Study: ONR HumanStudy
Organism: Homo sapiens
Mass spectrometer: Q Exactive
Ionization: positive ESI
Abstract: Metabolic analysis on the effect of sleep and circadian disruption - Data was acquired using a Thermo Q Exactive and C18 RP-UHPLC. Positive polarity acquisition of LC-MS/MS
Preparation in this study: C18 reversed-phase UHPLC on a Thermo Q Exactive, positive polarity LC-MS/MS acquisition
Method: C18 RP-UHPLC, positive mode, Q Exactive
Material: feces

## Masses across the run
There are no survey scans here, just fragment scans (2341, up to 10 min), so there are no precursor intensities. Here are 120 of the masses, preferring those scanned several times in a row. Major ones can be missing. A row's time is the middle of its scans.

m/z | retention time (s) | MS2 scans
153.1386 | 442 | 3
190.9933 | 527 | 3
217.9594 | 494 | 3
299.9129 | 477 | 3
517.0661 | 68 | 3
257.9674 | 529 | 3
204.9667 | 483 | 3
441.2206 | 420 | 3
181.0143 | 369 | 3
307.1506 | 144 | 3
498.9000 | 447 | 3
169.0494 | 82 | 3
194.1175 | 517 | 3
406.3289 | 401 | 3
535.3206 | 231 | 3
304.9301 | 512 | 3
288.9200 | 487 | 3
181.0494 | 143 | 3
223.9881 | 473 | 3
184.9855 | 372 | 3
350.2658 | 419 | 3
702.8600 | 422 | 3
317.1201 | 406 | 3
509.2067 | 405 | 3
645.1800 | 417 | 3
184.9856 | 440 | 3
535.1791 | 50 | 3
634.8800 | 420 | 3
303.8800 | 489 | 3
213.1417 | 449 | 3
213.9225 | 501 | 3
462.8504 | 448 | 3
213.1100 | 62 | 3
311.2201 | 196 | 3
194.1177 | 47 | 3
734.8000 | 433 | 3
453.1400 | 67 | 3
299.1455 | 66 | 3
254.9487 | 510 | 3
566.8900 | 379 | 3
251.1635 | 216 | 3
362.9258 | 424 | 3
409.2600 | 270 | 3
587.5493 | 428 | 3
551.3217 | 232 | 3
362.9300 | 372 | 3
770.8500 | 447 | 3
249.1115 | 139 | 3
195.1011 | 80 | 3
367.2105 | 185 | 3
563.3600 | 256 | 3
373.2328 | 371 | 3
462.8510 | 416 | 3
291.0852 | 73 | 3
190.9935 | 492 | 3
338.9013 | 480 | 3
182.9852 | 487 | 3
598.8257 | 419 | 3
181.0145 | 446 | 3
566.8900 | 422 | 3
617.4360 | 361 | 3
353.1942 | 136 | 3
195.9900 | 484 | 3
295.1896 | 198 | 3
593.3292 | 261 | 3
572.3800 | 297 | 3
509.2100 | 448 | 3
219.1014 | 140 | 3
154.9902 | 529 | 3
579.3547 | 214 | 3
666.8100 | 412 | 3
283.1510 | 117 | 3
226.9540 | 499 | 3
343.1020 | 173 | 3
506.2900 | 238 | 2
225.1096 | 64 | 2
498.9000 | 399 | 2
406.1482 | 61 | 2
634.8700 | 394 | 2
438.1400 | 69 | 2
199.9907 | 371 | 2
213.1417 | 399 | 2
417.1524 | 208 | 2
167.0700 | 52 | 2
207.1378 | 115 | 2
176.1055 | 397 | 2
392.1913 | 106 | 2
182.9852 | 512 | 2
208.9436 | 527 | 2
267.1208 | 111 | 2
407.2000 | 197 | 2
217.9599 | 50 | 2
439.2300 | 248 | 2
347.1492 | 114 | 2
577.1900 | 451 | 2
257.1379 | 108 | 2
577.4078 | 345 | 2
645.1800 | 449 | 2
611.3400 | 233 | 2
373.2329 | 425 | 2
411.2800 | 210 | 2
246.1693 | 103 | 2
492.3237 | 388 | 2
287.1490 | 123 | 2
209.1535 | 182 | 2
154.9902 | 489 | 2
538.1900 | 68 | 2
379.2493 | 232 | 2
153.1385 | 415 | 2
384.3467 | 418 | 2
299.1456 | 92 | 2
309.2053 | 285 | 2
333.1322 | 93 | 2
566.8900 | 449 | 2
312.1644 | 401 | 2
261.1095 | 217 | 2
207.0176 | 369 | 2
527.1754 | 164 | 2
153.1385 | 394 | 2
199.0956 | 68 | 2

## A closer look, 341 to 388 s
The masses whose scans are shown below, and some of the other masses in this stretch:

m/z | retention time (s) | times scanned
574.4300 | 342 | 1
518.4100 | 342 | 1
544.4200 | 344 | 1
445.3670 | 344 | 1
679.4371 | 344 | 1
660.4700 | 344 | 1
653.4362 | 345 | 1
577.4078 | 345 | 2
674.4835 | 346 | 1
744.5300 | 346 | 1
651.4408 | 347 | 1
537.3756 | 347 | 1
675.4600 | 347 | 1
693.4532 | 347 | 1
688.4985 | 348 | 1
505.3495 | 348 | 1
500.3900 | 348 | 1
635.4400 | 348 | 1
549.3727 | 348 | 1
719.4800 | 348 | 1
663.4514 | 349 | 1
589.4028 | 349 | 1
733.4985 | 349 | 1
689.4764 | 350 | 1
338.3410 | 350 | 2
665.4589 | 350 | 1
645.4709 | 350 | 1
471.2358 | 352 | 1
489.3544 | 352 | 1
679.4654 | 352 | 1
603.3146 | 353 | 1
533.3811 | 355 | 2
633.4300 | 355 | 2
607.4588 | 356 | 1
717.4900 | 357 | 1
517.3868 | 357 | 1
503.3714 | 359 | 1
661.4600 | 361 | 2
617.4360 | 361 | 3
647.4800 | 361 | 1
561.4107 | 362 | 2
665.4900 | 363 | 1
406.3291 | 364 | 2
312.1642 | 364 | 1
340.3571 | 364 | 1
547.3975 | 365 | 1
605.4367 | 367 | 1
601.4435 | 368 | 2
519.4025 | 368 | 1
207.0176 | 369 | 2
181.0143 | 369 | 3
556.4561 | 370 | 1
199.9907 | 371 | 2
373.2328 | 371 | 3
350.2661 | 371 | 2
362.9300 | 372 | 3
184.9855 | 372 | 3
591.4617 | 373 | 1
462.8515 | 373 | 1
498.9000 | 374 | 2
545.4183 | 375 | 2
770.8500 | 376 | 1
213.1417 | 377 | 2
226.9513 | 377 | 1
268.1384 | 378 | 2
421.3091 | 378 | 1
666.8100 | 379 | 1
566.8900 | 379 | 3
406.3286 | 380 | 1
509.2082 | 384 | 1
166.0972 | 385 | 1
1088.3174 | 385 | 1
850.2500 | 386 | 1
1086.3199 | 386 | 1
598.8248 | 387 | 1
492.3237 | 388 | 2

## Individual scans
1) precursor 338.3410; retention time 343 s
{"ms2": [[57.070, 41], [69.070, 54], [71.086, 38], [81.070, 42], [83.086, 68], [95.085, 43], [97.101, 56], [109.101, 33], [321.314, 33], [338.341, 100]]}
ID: Ion formula C22H44NO+; adduct and structure open. Estimated probability 1.00. Likely class: Fatty Acyls.
Peak formulas, by exact mass: 57.070 = C4H9+; 69.070 = C5H9+; 71.086 = C5H11+; 81.070 = C6H9+; 83.086 = C6H11+; 95.085 = C7H11+; 97.101 = C7H13+; 109.101 = C8H13+; 321.314 = C22H41O+ (loss of NH3); 338.341 = precursor

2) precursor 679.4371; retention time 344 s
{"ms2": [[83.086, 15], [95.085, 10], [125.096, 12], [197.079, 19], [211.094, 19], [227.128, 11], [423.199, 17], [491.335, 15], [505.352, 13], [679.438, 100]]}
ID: Ion formula probably C36H64NaO10+.
Peak formulas, by exact mass: 83.086 = C6H11+; 95.085 = C7H11+; 197.079 = C8H14NaO4+; 211.094 = C9H16NaO4+; 227.128 = C12H19O4+; 423.199 = C20H32NaO8+; 679.438 = precursor

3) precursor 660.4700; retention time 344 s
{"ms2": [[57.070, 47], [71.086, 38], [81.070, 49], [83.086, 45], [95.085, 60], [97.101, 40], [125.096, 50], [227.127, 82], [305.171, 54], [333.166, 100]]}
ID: Ion formula probably C35H66NO10+. Estimated probability 0.88. Likely class: Glycerolipids. This scan alone may not settle the call.
Peak formulas, by exact mass: 57.070 = C4H9+; 71.086 = C5H11+; 81.070 = C6H9+; 83.086 = C6H11+; 95.085 = C7H11+; 97.101 = C7H13+; 227.127 = C12H19O4+

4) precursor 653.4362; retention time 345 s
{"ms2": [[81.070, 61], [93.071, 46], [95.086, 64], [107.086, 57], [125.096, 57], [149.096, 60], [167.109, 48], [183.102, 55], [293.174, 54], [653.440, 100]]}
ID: Low-mass fragments fit 107.086 C8H11+, 95.086 C7H11+, 93.071 C7H9+, 81.070 C6H9+.

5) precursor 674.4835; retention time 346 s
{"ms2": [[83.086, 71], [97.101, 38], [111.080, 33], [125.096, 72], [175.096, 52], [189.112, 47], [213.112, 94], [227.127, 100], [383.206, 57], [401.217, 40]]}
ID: Ion formula probably C36H68NO10+.
Peak formulas, by exact mass: 83.086 = C6H11+; 97.101 = C7H13+; 111.080 = C7H11O+; 175.096 = C8H15O4+; 189.112 = C9H17O4+; 213.112 = C11H17O4+; 227.127 = C12H19O4+; 401.217 = C20H33O8+

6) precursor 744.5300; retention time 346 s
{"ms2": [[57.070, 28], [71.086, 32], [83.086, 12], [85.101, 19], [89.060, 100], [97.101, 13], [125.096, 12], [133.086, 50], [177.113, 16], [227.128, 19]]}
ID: Ion formula probably C40H74NO11+.
Peak formulas, by exact mass: 57.070 = C4H9+; 71.086 = C5H11+; 83.086 = C6H11+; 85.101 = C6H13+; 97.101 = C7H13+; 227.128 = C12H19O4+

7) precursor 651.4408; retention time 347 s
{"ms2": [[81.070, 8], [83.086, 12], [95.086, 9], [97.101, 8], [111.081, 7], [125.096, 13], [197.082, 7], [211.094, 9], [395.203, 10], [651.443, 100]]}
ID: Ion formula probably C35H64NaO9+.
Peak formulas, by exact mass: 81.070 = C6H9+; 83.086 = C6H11+; 95.086 = C7H11+; 97.101 = C7H13+; 111.081 = C7H11O+; 197.082 = C10H13O4+; 211.094 = C9H16NaO4+; 395.203 = C19H32NaO7+; 651.443 = precursor

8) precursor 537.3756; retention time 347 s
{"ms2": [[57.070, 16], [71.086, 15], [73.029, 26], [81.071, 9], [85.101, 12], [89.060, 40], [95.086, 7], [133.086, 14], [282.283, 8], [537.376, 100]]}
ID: Ion formula probably C29H54NaO7+.
Peak formulas, by exact mass: 57.070 = C4H9+; 71.086 = C5H11+; 73.029 = C3H5O2+; 81.071 = C6H9+; 85.101 = C6H13+; 95.086 = C7H11+; 537.376 = precursor

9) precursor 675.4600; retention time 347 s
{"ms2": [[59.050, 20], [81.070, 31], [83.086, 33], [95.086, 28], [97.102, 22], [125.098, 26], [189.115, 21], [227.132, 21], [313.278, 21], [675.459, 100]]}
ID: Ion formula probably C34H68NaO11+. Another ion of the same compound would help confirm this. Estimated probability 0.76.
Peak formulas, by exact mass: 59.050 = C3H7O+; 81.070 = C6H9+; 83.086 = C6H11+; 95.086 = C7H11+; 97.102 = C7H13+; 675.459 = precursor

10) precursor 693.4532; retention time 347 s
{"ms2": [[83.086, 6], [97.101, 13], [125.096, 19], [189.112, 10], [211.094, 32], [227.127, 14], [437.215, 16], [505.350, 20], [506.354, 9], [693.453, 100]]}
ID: Ion formula probably C37H66NaO10+.
Peak formulas, by exact mass: 83.086 = C6H11+; 97.101 = C7H13+; 189.112 = C9H17O4+; 211.094 = C9H16NaO4+; 437.215 = C21H34NaO8+; 693.453 = precursor

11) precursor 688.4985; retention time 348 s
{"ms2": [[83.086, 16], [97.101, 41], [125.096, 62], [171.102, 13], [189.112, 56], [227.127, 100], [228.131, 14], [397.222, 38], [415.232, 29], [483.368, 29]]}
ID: Ion formula probably C37H70NO10+.
Peak formulas, by exact mass: 83.086 = C6H11+; 97.101 = C7H13+; 171.102 = C9H15O3+; 189.112 = C9H17O4+; 227.127 = C12H19O4+; 415.232 = C21H35O8+; 483.368 = C28H51O6+

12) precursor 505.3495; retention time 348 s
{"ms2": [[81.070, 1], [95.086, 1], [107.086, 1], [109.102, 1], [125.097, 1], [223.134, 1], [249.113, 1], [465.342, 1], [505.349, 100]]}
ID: Ion C28H50NaO6+, likely [M+Na]+ of C28H50O6; structure open. This scan alone may not settle the call. Estimated probability 0.80.
Peak formulas, by exact mass: 81.070 = C6H9+; 95.086 = C7H11+; 107.086 = C8H11+; 109.102 = C8H13+; 223.134 = C13H19O3+; 249.113 = C14H17O4+; 505.349 = precursor

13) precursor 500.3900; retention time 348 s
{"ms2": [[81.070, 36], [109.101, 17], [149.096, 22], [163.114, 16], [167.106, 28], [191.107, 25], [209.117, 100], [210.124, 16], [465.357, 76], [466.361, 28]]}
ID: Ion C28H54NO6+, likely [M+NH4]+ of C28H50O6; structure open. This scan alone may not settle the call. Estimated probability 0.77.
Peak formulas, by exact mass: 81.070 = C6H9+; 109.101 = C8H13+; 167.106 = C10H15O2+; 191.107 = C12H15O2+; 209.117 = C12H17O3+; 465.357 = C28H49O5+ (loss of H2O + NH3)

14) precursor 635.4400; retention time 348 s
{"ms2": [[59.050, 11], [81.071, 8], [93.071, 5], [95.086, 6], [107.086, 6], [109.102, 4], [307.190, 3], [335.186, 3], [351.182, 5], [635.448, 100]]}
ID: Low-mass fragments fit 109.102 C8H13+, 107.086 C8H11+, 95.086 C7H11+, 93.071 C7H9+, 81.071 C6H9+, 59.050 C3H7O+.

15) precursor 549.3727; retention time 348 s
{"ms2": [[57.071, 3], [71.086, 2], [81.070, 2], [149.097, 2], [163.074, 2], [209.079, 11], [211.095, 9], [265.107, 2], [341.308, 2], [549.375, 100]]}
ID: Ion C30H54NaO7+, likely [M+Na]+ of C30H54O7; structure open. Another ion of the same compound would help confirm this. Estimated probability 0.71.
Peak formulas, by exact mass: 57.071 = C4H9+; 71.086 = C5H11+; 81.070 = C6H9+; 209.079 = C9H14NaO4+; 549.375 = precursor

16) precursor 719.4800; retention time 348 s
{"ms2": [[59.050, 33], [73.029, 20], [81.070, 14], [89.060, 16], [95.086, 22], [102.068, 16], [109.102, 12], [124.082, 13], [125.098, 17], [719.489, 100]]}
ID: Low-mass fragments fit 109.102 C8H13+, 95.086 C7H11+, 89.060 C4H9O2+, 81.070 C6H9+, 73.029 C3H5O2+, 59.050 C3H7O+. Commonly read as 89.060 (polyethylene glycol unit), though other structures fit.

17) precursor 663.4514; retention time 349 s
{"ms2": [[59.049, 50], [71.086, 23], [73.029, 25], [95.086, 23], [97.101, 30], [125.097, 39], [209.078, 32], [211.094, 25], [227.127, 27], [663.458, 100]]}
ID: Low-mass fragments fit 97.101 C7H13+, 95.086 C7H11+, 73.029 C3H5O2+, 71.086 C5H11+, 59.049 C3H7O+.

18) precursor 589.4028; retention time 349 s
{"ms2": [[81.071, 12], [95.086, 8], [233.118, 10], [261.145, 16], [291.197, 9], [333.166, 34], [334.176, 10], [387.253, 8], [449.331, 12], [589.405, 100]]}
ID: Ion formula probably C33H58NaO7+. This scan alone may not settle the call. Estimated probability 0.71.
Peak formulas, by exact mass: 81.071 = C6H9+; 95.086 = C7H11+; 233.118 = C14H17O3+; 261.145 = C14H22NaO3+; 291.197 = C18H27O3+; 333.166 = C17H26NaO5+; 387.253 = C22H36NaO4+; 589.405 = precursor

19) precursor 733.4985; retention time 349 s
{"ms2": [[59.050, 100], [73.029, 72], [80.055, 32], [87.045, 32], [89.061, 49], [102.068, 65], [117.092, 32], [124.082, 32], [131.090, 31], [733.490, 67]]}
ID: Low-mass fragments fit 117.092 C6H13O2+, 89.061 C4H9O2+, 87.045 C4H7O2+, 73.029 C3H5O2+, 59.050 C3H7O+. Commonly read as 89.061 (polyethylene glycol unit), though other structures fit.

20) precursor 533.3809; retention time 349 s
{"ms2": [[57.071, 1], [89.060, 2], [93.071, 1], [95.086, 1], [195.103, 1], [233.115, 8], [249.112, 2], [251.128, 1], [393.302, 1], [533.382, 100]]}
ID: Ion formula probably C30H54NaO6+. Another ion of the same compound would help confirm this. Estimated probability 0.73.
Peak formulas, by exact mass: 57.071 = C4H9+; 93.071 = C7H9+; 95.086 = C7H11+; 195.103 = C11H15O3+; 249.112 = C14H17O4+; 251.128 = C14H19O4+; 393.302 = C24H41O4+; 533.382 = precursor

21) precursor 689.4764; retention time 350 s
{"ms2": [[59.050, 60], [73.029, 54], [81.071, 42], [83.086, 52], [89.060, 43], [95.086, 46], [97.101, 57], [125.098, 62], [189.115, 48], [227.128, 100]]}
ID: Low-mass fragments fit 97.101 C7H13+, 95.086 C7H11+, 89.060 C4H9O2+, 83.086 C6H11+, 81.071 C6H9+, 73.029 C3H5O2+, 59.050 C3H7O+. Commonly read as 89.060 (polyethylene glycol unit), though other structures fit.

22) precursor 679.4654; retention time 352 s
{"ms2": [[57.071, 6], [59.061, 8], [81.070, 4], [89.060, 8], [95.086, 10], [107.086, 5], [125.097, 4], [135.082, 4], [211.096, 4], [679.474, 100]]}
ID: Low-mass fragments fit 107.086 C8H11+, 95.086 C7H11+, 89.060 C4H9O2+, 81.070 C6H9+, 59.061 C2H7N2+, 57.071 C4H9+. Commonly read as 89.060 (polyethylene glycol unit), though other structures fit.

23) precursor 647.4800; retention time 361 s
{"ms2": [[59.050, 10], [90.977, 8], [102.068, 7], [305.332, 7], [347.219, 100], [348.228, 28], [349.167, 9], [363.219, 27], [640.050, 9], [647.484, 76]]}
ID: Low-mass fragments fit 59.050 C3H7O+.

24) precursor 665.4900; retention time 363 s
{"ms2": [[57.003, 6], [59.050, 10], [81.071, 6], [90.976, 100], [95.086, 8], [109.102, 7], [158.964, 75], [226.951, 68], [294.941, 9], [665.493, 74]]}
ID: Low-mass fragments fit 109.102 C8H13+, 95.086 C7H11+, 81.071 C6H9+, 59.050 C3H7O+.

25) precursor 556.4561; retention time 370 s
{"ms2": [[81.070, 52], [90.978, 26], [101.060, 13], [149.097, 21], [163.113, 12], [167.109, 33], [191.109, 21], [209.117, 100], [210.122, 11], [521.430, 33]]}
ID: Ion C32H62NO6+, likely [M+NH4]+ of C32H58O6; structure open. Estimated probability 0.76.
Peak formulas, by exact mass: 81.070 = C6H9+; 101.060 = C5H9O2+; 209.117 = C12H17O3+

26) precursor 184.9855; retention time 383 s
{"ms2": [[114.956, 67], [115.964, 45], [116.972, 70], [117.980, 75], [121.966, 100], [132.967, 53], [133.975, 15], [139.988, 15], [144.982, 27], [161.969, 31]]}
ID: Reads as inorganic or metal-containing ion. Estimated probability 0.80.

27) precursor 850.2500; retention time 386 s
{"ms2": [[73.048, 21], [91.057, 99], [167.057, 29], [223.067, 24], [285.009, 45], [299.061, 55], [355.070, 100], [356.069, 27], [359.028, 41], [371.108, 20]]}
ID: Reads as siloxane background ion. Estimated probability 0.95.

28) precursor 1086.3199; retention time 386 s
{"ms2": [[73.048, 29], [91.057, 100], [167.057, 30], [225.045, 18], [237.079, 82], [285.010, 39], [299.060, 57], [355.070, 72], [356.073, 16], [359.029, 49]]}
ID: Reads as siloxane background ion. Estimated probability 0.95.

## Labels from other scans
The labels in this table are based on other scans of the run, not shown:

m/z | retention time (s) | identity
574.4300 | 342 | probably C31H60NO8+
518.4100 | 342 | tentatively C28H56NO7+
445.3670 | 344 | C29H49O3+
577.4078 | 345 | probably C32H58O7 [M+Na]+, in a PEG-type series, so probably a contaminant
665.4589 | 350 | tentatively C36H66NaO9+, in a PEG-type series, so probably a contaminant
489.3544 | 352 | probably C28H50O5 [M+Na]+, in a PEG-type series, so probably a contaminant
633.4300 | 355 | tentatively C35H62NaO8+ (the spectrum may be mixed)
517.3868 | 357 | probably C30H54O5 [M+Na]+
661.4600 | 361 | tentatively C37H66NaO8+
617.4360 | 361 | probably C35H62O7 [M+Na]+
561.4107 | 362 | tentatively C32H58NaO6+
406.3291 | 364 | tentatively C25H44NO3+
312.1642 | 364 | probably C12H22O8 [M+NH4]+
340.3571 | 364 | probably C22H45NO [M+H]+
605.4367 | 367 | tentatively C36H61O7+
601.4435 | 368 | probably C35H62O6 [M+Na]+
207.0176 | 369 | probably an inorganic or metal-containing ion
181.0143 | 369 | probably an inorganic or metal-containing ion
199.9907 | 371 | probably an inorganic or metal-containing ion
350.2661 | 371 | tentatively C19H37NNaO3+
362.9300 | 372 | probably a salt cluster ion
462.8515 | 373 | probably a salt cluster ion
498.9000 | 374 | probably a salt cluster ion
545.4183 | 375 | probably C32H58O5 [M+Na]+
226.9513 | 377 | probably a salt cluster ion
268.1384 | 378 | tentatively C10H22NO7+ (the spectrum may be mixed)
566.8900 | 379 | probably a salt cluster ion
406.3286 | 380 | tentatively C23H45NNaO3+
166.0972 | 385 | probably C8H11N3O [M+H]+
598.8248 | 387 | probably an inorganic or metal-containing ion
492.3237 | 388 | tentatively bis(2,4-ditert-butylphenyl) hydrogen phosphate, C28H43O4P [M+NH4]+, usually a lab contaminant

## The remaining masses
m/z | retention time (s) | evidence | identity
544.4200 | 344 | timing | probably [M+NH4]+ of the molecule that gives 549.3727 (C30H54O7)
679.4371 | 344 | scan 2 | tentatively C36H64NaO10+
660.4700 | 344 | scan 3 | tentatively C35H66NO10+
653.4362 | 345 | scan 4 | unassigned
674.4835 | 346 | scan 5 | tentatively C36H68NO10+
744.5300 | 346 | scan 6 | tentatively C40H74NO11+
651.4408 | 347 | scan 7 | tentatively C35H64NaO9+
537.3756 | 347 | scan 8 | tentatively C29H54NaO7+
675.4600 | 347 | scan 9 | tentatively C34H68NaO11+
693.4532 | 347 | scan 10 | tentatively C37H66NaO10+
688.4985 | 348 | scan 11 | tentatively C37H70NO10+
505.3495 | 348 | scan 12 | probably C28H50O6 [M+Na]+
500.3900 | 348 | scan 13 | probably C28H50O6 [M+NH4]+
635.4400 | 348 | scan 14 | unassigned
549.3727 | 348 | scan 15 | probably C30H54O7 [M+Na]+
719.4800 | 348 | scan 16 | unassigned
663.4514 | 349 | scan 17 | unassigned
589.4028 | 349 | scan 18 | tentatively C33H58NaO7+
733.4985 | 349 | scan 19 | unassigned
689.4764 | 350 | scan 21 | unassigned
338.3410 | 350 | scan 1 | C22H44NO+
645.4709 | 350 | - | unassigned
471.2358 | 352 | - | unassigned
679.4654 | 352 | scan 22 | unassigned
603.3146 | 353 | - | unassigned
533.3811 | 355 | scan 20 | tentatively C30H54NaO6+, in a PEG-type series, so probably a contaminant
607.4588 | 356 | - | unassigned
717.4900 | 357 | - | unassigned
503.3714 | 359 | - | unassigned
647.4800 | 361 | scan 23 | unassigned
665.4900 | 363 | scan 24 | unassigned
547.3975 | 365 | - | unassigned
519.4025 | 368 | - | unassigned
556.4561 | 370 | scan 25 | probably C32H58O6 [M+NH4]+
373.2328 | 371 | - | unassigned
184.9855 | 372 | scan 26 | probably an inorganic or metal-containing ion
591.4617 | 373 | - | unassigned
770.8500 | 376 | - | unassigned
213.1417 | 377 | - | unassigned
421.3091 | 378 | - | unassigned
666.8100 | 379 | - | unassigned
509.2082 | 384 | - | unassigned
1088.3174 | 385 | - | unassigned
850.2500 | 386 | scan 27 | probably a siloxane background ion
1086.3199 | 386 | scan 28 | probably a siloxane background ion

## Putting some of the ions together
- At 348 s, 2 masses probably come from one molecule, C30H54O7: 549.3727 [M+Na]+ and 544.4200 [M+NH4]+.